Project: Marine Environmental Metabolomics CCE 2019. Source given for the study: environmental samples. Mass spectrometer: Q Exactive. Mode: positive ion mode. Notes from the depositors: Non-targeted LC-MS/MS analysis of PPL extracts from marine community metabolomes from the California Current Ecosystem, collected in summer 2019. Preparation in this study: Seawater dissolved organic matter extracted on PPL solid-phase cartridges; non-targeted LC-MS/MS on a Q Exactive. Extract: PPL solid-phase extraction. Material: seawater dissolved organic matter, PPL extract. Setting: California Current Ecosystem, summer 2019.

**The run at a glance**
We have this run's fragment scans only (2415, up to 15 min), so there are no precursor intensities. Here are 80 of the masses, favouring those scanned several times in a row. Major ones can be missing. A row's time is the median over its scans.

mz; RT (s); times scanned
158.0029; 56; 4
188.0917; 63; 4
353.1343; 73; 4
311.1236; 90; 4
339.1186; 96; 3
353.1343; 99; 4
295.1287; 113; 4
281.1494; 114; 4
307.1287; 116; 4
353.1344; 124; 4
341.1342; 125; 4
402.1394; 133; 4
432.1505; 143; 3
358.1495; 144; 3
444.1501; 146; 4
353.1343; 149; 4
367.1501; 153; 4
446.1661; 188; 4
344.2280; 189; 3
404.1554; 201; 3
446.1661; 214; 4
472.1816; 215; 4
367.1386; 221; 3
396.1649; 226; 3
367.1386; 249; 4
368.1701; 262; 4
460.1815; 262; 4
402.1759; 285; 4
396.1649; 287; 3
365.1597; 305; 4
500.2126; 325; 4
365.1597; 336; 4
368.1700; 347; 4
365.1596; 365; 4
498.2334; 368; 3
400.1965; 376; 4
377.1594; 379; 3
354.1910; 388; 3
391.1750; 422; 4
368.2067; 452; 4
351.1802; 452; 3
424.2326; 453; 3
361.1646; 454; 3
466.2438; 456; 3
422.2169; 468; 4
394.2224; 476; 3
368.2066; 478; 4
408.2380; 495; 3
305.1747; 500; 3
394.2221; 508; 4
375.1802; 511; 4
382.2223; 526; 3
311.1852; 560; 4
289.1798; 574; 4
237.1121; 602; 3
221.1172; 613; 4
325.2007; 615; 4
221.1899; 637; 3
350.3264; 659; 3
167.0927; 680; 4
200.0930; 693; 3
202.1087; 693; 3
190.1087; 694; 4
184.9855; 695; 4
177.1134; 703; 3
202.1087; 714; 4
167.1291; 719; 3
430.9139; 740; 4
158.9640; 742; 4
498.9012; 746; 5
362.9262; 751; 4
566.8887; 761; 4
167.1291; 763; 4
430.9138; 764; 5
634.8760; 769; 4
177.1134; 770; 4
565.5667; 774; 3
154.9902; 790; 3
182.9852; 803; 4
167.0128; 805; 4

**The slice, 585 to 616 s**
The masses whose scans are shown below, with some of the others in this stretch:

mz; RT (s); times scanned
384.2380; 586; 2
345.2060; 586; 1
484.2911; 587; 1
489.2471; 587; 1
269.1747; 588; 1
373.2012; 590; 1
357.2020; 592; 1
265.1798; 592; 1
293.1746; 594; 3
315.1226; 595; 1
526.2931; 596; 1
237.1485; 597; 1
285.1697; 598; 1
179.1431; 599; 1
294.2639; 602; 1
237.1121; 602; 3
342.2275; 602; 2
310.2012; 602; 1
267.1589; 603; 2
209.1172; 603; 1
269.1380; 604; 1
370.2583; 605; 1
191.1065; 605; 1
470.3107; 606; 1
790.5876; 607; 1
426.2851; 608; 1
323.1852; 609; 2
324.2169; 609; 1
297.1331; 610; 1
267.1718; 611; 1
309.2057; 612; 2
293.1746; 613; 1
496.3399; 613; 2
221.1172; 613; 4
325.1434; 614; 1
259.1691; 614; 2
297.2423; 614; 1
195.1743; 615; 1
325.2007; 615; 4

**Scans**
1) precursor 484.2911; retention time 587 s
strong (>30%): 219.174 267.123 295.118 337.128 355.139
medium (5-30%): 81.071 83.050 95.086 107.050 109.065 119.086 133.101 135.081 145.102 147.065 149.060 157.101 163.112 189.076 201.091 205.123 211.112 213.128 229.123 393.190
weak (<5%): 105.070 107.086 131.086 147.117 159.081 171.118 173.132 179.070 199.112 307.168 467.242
Ranked ion formulas (unconfirmed): C25H42NO8+ 0.62. Assuming C25H42NO8+: peaks explained: 355.139 C17H23O8+, 295.118 C15H19O6+, 267.123 C14H19O5+, 229.123 C15H17O2+, 219.174 C15H23O+, 213.128 C15H17O+, 211.112 C15H15O+, 205.123 C13H17O2+, 199.112 C14H15O+, 189.076 C8H13O5+, 179.070 C10H11O3+, 171.118 C13H15+, 163.112 C11H15O+, 159.081 C11H11O+, 157.101 C12H13+, 149.060 C9H9O2+, 147.117 C11H15+, 147.065 C6H11O4+, 145.102 C11H13+, 135.081 C9H11O+, 133.101 C10H13+, 131.086 C10H11+, 119.086 C9H11+, 109.065 C7H9O+, 107.086 C8H11+, 107.050 C7H7O+, 105.070 C8H9+, 95.086 C7H11+, 83.050 C5H7O+, 81.071 C6H9+.

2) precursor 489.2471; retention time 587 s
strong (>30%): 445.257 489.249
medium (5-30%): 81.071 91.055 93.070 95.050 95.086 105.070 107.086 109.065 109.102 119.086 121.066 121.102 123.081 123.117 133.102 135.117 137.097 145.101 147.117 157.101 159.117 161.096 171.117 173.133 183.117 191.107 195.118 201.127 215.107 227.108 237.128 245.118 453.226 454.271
Ranked ion formulas (unconfirmed): C25H38NaO8+ 0.09. Mass differences fit 2 H2O to 453.226. Fragments with one fitting formula: 173.133 C13H17+, 171.117 C13H15+, 159.117 C12H15+, 157.101 C12H13+, 145.101 C11H13+, 137.097 C9H13O+, 135.117 C10H15+, 133.102 C10H13+, 123.117 C9H15+, 123.081 C8H11O+, 121.102 C9H13+, 121.066 C8H9O+, 119.086 C9H11+, 109.102 C8H13+, 109.065 C7H9O+, 107.086 C8H11+, 105.070 C8H9+, 95.086 C7H11+, 95.050 C6H7O+, 93.070 C7H9+, 91.055 C7H7+, 81.071 C6H9+.

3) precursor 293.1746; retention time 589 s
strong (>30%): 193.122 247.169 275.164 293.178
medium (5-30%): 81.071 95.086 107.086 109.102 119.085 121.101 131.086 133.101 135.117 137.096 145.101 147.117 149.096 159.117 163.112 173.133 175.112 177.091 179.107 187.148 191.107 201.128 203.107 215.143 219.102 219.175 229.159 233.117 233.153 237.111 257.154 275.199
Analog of Terrecyclic Acid (C=C1C(=O)CC2C3CCC(C(=O)O)C12CC3(C)C); mass difference +44.0262, +C2H4O. Formula C17H24O4, [M+H]+. The formula is firmer than the structure.
Fragment ions:
  95.086: C7H11+ (loss of C10H14O4)
  107.086: C8H11+ (loss of C9H14O4)
  119.085: C9H11+ (loss of C8H14O4)
  121.101: C9H13+ (loss of C8H12O4)
  131.086: C10H11+ (loss of C7H14O4)
  133.101: C10H13+ (loss of C7H12O4)
  135.117: C10H15+ (loss of C7H10O4)
  137.096: C9H13O+ (loss of C8H12O3)
  145.101: C11H13+ (loss of C6H12O4)
  147.117: C11H15+ (loss of C6H10O4)
  149.096: C10H13O+ (loss of C7H12O3)
  159.117: C12H15+ (loss of C5H10O4)
  163.112: C11H15O+ (loss of C6H10O3)
  175.112: C12H15O+ (loss of C5H10O3)
  177.091: C11H13O2+ (loss of C6H12O2)
  187.148: C14H19+ (loss of C3H6O4)
  191.107: C12H15O2+ (loss of C5H10O2)
  201.128: C14H17O+ (loss of C3H8O3)
  215.143: C15H19O+ (loss of C2H6O3)
  219.102: C13H15O3+ (loss of C4H10O)
  219.175: C15H23O+ (loss of C2H2O3)
  229.159: C16H21O+ (loss of CH2O2 + H2O)
  247.169: C16H23O2+ (loss of CH2O2)
  257.154: C17H21O2+ (loss of 2 H2O)
  275.164: C17H23O3+ (loss of H2O)
  293.178: precursor

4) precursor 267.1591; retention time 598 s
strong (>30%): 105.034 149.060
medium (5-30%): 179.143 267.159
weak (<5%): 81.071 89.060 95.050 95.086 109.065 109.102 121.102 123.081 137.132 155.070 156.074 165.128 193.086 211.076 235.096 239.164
Tentatively 2-(2-butoxyethoxy)ethyl benzoate, CCCCOCCOCCOC(=O)c1ccccc1 (C15H22O4, [M+H]+). Estimated probability 0.68. Class: Benzene and substituted derivatives.
Chance of each structure for C15H22O4 [M+H]+:
  2-(2-butoxyethoxy)ethyl benzoate, CCCCOCCOCCOC(=O)c1ccccc1: 68%
  none of these: 32%
Fragment ions:
  105.034: C7H5O+ (loss of C8H18O3)
  149.060: C9H9O2+ (loss of C6H14O2)
  179.143: C12H19O+ (loss of C3H4O3)
  267.159: precursor

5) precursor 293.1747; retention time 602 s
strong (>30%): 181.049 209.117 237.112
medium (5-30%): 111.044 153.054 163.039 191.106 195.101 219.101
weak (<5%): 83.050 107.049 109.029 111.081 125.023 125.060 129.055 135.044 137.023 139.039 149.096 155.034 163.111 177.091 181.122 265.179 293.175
Likely formula C17H24O4 ([M+H]+, ion C17H25O4+). Estimated probability 0.84.
Fragment ions:
  111.044: C6H7O2+ (loss of C11H18O2)
  125.060: C7H9O2+ (loss of C10H16O2)
  153.054: C8H9O3+ (loss of C9H16O)
  163.039: C9H7O3+ (loss of C8H18O)
  181.049: C9H9O4+ (loss of C8H16)
  191.106: C12H15O2+ (loss of C5H10O2)
  195.101: C11H15O3+ (loss of C6H10O)
  209.117: C12H17O3+ (loss of C5H8O)
  219.101: C13H15O3+ (loss of C4H10O)
  293.175: precursor

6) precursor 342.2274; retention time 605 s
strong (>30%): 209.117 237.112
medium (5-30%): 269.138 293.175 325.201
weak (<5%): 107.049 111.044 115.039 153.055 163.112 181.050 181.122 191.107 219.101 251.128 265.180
Likely formula C18H28O5 ([M+NH4]+, ion C18H32NO5+). Estimated probability 0.95.
Fragment ions:
  181.050: C9H9O4+
  209.117: C12H17O3+ (loss of C6H15NO2)
  269.138: C14H21O5+ (loss of C4H11N)
  293.175: C17H25O4+
  325.201: C18H29O5+ (loss of NH3)

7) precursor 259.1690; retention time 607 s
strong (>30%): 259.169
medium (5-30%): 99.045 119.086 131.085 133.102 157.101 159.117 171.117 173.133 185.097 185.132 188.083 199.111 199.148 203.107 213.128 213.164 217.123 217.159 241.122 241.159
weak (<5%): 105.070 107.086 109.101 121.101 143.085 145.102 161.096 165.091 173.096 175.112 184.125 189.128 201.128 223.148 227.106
Ion formula C17H23O2+; adduct and structure open. Estimated probability 0.99.
Fragment ions:
  99.045: C5H7O2+ (loss of C12H16)
  105.070: C8H9+ (loss of C9H14O2)
  107.086: C8H11+ (loss of C9H12O2)
  109.101: C8H13+ (loss of C9H10O2)
  119.086: C9H11+ (loss of C8H12O2)
  121.101: C9H13+ (loss of C8H10O2)
  131.085: C10H11+ (loss of C7H12O2)
  133.102: C10H13+ (loss of C7H10O2)
  143.085: C11H11+ (loss of C6H12O2)
  145.102: C11H13+ (loss of C6H10O2)
  157.101: C12H13+ (loss of C5H10O2)
  159.117: C12H15+ (loss of C5H8O2)
  165.091: C10H13O2+ (loss of C7H10)
  171.117: C13H15+ (loss of C4H8O2)
  173.096: C12H13O+ (loss of C5H10O)
  173.133: C13H17+ (loss of C4H6O2)
  175.112: C12H15O+ (loss of C5H8O)
  184.125: C14H16+•
  185.097: C13H13O+ (loss of C4H10O)
  185.132: C14H17+ (loss of C3H6O2)
  188.083: C12H12O2+•
  189.128: C13H17O+ (loss of C4H6O)
  199.148: C15H19+ (loss of C2H4O2)
  201.128: C14H17O+ (loss of C3H6O)
  203.107: C13H15O2+ (loss of C4H8)
  213.128: C15H17O+ (loss of C2H6O)
  213.164: C16H21+ (loss of CH2O2)
  217.123: C14H17O2+ (loss of C3H6)
  217.159: C15H21O+ (loss of C2H2O)
  241.159: C17H21O+ (loss of H2O)
  259.169: precursor

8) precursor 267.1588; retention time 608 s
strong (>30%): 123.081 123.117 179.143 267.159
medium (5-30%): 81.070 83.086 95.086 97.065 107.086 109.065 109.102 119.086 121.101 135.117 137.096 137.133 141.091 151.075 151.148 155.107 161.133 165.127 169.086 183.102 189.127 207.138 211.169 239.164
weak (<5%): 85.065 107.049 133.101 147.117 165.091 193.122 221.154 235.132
Ion formula C15H23O4+; adduct and structure open. Estimated probability 1.00.
Fragment ions:
  81.070: C6H9+ (loss of C9H14O4)
  83.086: C6H11+ (loss of C9H12O4)
  95.086: C7H11+ (loss of C8H12O4)
  97.065: C6H9O+ (loss of C9H14O3)
  107.086: C8H11+ (loss of C7H12O4)
  109.065: C7H9O+ (loss of C8H14O3)
  109.102: C8H13+ (loss of C7H10O4)
  119.086: C9H11+ (loss of C6H12O4)
  121.101: C9H13+ (loss of C6H10O4)
  123.081: C8H11O+ (loss of C7H12O3)
  123.117: C9H15+ (loss of C6H8O4)
  135.117: C10H15+ (loss of C5H8O4)
  137.096: C9H13O+ (loss of C6H10O3)
  137.133: C10H17+ (loss of C5H6O4)
  141.091: C8H13O2+ (loss of C7H10O2)
  147.117: C11H15+ (loss of C4H8O4)
  151.075: C9H11O2+ (loss of C6H12O2)
  151.148: C11H19+ (loss of C4H4O4)
  155.107: C9H15O2+ (loss of C6H8O2)
  161.133: C12H17+ (loss of C3H6O4)
  165.127: C11H17O+ (loss of C4H6O3)
  169.086: C9H13O3+ (loss of C6H10O)
  179.143: C12H19O+ (loss of C3H4O3)
  183.102: C10H15O3+ (loss of C5H8O)
  189.127: C13H17O+ (loss of C2H6O3)
  193.122: C12H17O2+ (loss of C3H6O2)
  207.138: C13H19O2+ (loss of C2H4O2)
  211.169: C13H23O2+ (loss of C2O2)
  239.164: C14H23O3+ (loss of CO)
  267.159: precursor

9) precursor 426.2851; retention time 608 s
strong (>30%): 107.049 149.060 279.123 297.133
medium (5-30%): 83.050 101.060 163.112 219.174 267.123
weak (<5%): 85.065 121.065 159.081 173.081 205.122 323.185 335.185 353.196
Likely formula C23H36O6 ([M+NH4]+, ion C23H40NO6+). Estimated probability 0.86.
Chance of each structure for C23H36O6 [M+NH4]+:
  CC(C)(C)c1cc(CCC(=O)OCC2(CO)COCOC2)cc(C(C)(C)C)c1O (in silico): 13%
  none of these: 87%
Fragment ions:
  83.050: C5H7O+
  101.060: C5H9O2+
  107.049: C7H7O+
  149.060: C9H9O2+
  163.112: C11H15O+
  205.122: C13H17O2+
  219.174: C15H23O+
  267.123: C14H19O5+ (loss of C9H21NO)
  297.133: C15H21O6+ (loss of C8H19N)

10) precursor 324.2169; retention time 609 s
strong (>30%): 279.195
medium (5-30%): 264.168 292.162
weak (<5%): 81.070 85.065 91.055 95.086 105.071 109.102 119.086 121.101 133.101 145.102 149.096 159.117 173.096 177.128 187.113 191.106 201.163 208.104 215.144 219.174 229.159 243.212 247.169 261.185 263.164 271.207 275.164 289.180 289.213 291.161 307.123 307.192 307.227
Ion formula C18H30NO4+; adduct and structure open. Estimated probability 0.99.
Fragment ions:
  279.195: C17H27O3+ (loss of CH3NO)

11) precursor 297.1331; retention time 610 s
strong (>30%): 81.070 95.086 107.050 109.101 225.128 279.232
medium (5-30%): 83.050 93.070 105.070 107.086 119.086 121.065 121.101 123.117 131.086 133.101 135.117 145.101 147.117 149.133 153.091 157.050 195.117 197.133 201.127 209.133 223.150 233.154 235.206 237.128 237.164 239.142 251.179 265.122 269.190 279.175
Tentative composition C15H21O6+. Estimated probability 0.81.
Fragment ions:
  81.070: C6H9+
  83.050: C5H7O+
  93.070: C7H9+
  95.086: C7H11+
  105.070: C8H9+ (loss of C7H12O6)
  107.050: C7H7O+ (loss of C8H14O5)
  107.086: C8H11+ (loss of C7H10O6)
  109.101: C8H13+ (loss of C7H8O6)
  119.086: C9H11+ (loss of C6H10O6)
  121.065: C8H9O+ (loss of C7H12O5)
  121.101: C9H13+ (loss of C6H8O6)
  123.117: C9H15+ (loss of C6H6O6)
  131.086: C10H11+ (loss of C5H10O6)
  133.101: C10H13+ (loss of C5H8O6)
  135.117: C10H15+ (loss of C5H6O6)
  145.101: C11H13+ (loss of C4H8O6)
  147.117: C11H15+ (loss of C4H6O6)
  149.133: C11H17+ (loss of C4H4O6)
  153.091: C9H13O2+ (loss of C6H8O4)
  157.050: C7H9O4+ (loss of C8H12O2)
  201.127: C14H17O+ (loss of CH4O5)

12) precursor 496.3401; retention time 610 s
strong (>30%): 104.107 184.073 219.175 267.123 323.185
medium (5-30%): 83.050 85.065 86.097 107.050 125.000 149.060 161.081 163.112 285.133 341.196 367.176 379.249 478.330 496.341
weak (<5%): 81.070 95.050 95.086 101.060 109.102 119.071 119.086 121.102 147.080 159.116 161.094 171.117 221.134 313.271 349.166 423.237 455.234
lysophosphatidylcholine; LPC 16:0; C24H50NO7P; [M+H]+.
Fragment ions:
  83.050: C5H7O+
  85.065: C5H9O+
  86.097: C5H12N+
  104.107: C5H14NO+
  107.050: C7H7O+
  125.000: C2H6O4P+
  149.060: C9H9O2+
  161.081: C7H13O4+
  163.112: C11H15O+
  184.073: C5H15NO4P+
  219.175: C15H23O+
  478.330: C24H49NO6P+ (loss of H2O)
  496.341: precursor

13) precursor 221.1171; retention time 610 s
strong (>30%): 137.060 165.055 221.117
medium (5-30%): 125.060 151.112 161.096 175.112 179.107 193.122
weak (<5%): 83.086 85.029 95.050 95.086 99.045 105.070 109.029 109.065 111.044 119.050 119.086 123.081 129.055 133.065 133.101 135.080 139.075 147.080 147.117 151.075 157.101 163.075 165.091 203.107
Ion formula C13H17O3+; adduct and structure open. Estimated probability 1.00.
Fragment ions:
  95.050: C6H7O+ (loss of C7H10O2)
  111.044: C6H7O2+ (loss of C7H10O)
  125.060: C7H9O2+ (loss of C6H8O)
  133.101: C10H13+ (loss of C3H4O3)
  137.060: C8H9O2+ (loss of C5H8O)
  151.112: C10H15O+ (loss of C3H2O2)
  161.096: C11H13O+ (loss of C2H4O2)
  165.055: C9H9O3+ (loss of C4H8)
  175.112: C12H15O+ (loss of CH2O2)
  179.107: C11H15O2+ (loss of C2H2O)
  193.122: C12H17O2+ (loss of CO)
  221.117: precursor

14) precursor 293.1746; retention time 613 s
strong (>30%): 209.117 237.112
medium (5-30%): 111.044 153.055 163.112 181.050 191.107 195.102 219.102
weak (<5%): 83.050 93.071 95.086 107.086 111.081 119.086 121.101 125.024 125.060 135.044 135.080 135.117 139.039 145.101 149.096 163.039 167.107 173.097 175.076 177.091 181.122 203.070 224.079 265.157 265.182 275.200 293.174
Likely formula C17H24O4 ([M+H]+, ion C17H25O4+). Estimated probability 0.83.
Fragment ions:
  111.044: C6H7O2+ (loss of C11H18O2)
  149.096: C10H13O+ (loss of C7H12O3)
  153.055: C8H9O3+ (loss of C9H16O)
  163.112: C11H15O+ (loss of C6H10O3)
  181.050: C9H9O4+ (loss of C8H16)
  191.107: C12H15O2+ (loss of C5H10O2)
  195.102: C11H15O3+ (loss of C6H10O)
  209.117: C12H17O3+ (loss of C5H8O)
  219.102: C13H15O3+ (loss of C4H10O)
  237.112: C13H17O4+ (loss of C4H8)
  293.174: precursor

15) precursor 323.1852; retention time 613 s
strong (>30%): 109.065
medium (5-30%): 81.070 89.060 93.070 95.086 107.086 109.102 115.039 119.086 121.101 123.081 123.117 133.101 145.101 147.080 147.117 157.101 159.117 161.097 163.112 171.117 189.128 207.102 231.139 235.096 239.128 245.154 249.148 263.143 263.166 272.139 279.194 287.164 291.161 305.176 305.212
Likely formula C18H26O5 ([M+H]+, ion C18H27O5+). Estimated probability 0.82.
Fragment ions:
  81.070: C6H9+
  93.070: C7H9+
  95.086: C7H11+
  107.086: C8H11+
  109.065: C7H9O+
  109.102: C8H13+
  115.039: C5H7O3+
  119.086: C9H11+
  121.101: C9H13+
  123.081: C8H11O+
  123.117: C9H15+
  133.101: C10H13+ (loss of C8H14O5)
  145.101: C11H13+ (loss of C7H14O5)
  147.080: C10H11O+ (loss of C8H16O4)
  147.117: C11H15+ (loss of C7H12O5)
  157.101: C12H13+ (loss of C6H14O5)
  159.117: C12H15+ (loss of C6H12O5)
  161.097: C11H13O+ (loss of C7H14O4)
  163.112: C11H15O+ (loss of C7H12O4)
  171.117: C13H15+ (loss of C5H12O5)
  189.128: C13H17O+ (loss of C5H10O4)
  207.102: C12H15O3+ (loss of C6H12O2)
  231.139: C15H19O2+ (loss of C3H8O3)
  239.128: C13H19O4+ (loss of C5H8O)
  245.154: C16H21O2+ (loss of C2H6O3)
  263.166: C16H23O3+ (loss of C2H4O2)
  291.161: C17H23O4+ (loss of CH4O)
  305.176: C18H25O4+ (loss of H2O)

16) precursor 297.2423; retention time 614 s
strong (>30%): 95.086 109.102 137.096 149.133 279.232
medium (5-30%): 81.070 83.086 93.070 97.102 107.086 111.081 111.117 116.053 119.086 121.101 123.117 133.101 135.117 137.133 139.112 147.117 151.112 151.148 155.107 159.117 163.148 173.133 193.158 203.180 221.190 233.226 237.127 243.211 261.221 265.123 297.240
Likely formula C18H32O3 ([M+H]+, ion C18H33O3+). Estimated probability 0.75.
Fragment ions:
  81.070: C6H9+
  83.086: C6H11+
  93.070: C7H9+
  95.086: C7H11+
  97.102: C7H13+
  107.086: C8H11+ (loss of C10H22O3)
  109.102: C8H13+ (loss of C10H20O3)
  111.081: C7H11O+ (loss of C11H22O2)
  111.117: C8H15+ (loss of C10H18O3)
  119.086: C9H11+
  121.101: C9H13+ (loss of C9H20O3)
  123.117: C9H15+ (loss of C9H18O3)
  133.101: C10H13+
  135.117: C10H15+ (loss of C8H18O3)
  137.096: C9H13O+ (loss of C9H20O2)
  137.133: C10H17+ (loss of C8H16O3)
  139.112: C9H15O+ (loss of C9H18O2)
  147.117: C11H15+
  149.133: C11H17+ (loss of C7H16O3)
  151.112: C10H15O+ (loss of C8H18O2)
  151.148: C11H19+ (loss of C7H14O3)
  155.107: C9H15O2+ (loss of C9H18O)
  159.117: C12H15+
  163.148: C12H19+ (loss of C6H14O3)
  193.158: C13H21O+ (loss of C5H12O2)
  203.180: C15H23+
  221.190: C15H25O+ (loss of C3H8O2)
  233.226: C17H29+ (loss of CH2O2 + H2O)
  243.211: C18H27+ (loss of 3 H2O)
  261.221: C18H29O+ (loss of 2 H2O)
  279.232: C18H31O2+ (loss of H2O)

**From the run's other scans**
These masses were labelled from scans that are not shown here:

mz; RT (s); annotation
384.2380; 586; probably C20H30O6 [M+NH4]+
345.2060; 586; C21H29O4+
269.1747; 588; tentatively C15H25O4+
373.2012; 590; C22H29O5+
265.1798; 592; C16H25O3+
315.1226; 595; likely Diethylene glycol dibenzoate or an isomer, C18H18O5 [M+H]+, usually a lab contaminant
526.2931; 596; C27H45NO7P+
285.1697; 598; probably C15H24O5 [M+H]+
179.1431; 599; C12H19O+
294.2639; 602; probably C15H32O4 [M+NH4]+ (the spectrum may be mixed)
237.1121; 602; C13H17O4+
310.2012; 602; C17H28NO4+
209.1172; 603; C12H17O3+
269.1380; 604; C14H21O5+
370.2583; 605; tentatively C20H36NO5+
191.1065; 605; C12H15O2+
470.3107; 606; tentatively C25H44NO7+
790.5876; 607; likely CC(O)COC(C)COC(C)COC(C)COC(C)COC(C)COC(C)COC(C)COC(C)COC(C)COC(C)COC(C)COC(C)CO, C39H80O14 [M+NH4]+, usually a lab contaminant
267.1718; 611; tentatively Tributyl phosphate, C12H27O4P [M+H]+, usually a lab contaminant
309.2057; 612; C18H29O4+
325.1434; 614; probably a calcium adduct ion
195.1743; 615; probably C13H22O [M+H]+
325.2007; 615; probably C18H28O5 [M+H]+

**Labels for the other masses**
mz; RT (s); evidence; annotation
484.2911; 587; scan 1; unassigned
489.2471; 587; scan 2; unassigned
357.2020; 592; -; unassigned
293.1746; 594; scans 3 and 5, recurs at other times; probably C17H24O4 [M+H]+ (perhaps background, or a peak's tail)
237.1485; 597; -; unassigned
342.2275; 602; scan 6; probably C18H28O5 [M+NH4]+
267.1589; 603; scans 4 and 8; tentatively 2-(2-butoxyethoxy)ethyl benzoate, C15H22O4 [M+H]+, usually a lab contaminant
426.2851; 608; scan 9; probably C23H36O6 [M+NH4]+
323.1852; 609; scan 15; probably C18H26O5 [M+H]+
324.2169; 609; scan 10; C18H30NO4+
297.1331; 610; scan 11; tentatively C15H21O6+
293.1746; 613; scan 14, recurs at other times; probably C17H24O4 [M+H]+ (perhaps background, or a peak's tail)
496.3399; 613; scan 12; LPC 16:0, C24H50NO7P [M+H]+
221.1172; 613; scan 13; C13H17O3+
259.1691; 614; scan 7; C17H23O2+
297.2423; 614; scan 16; probably C18H32O3 [M+H]+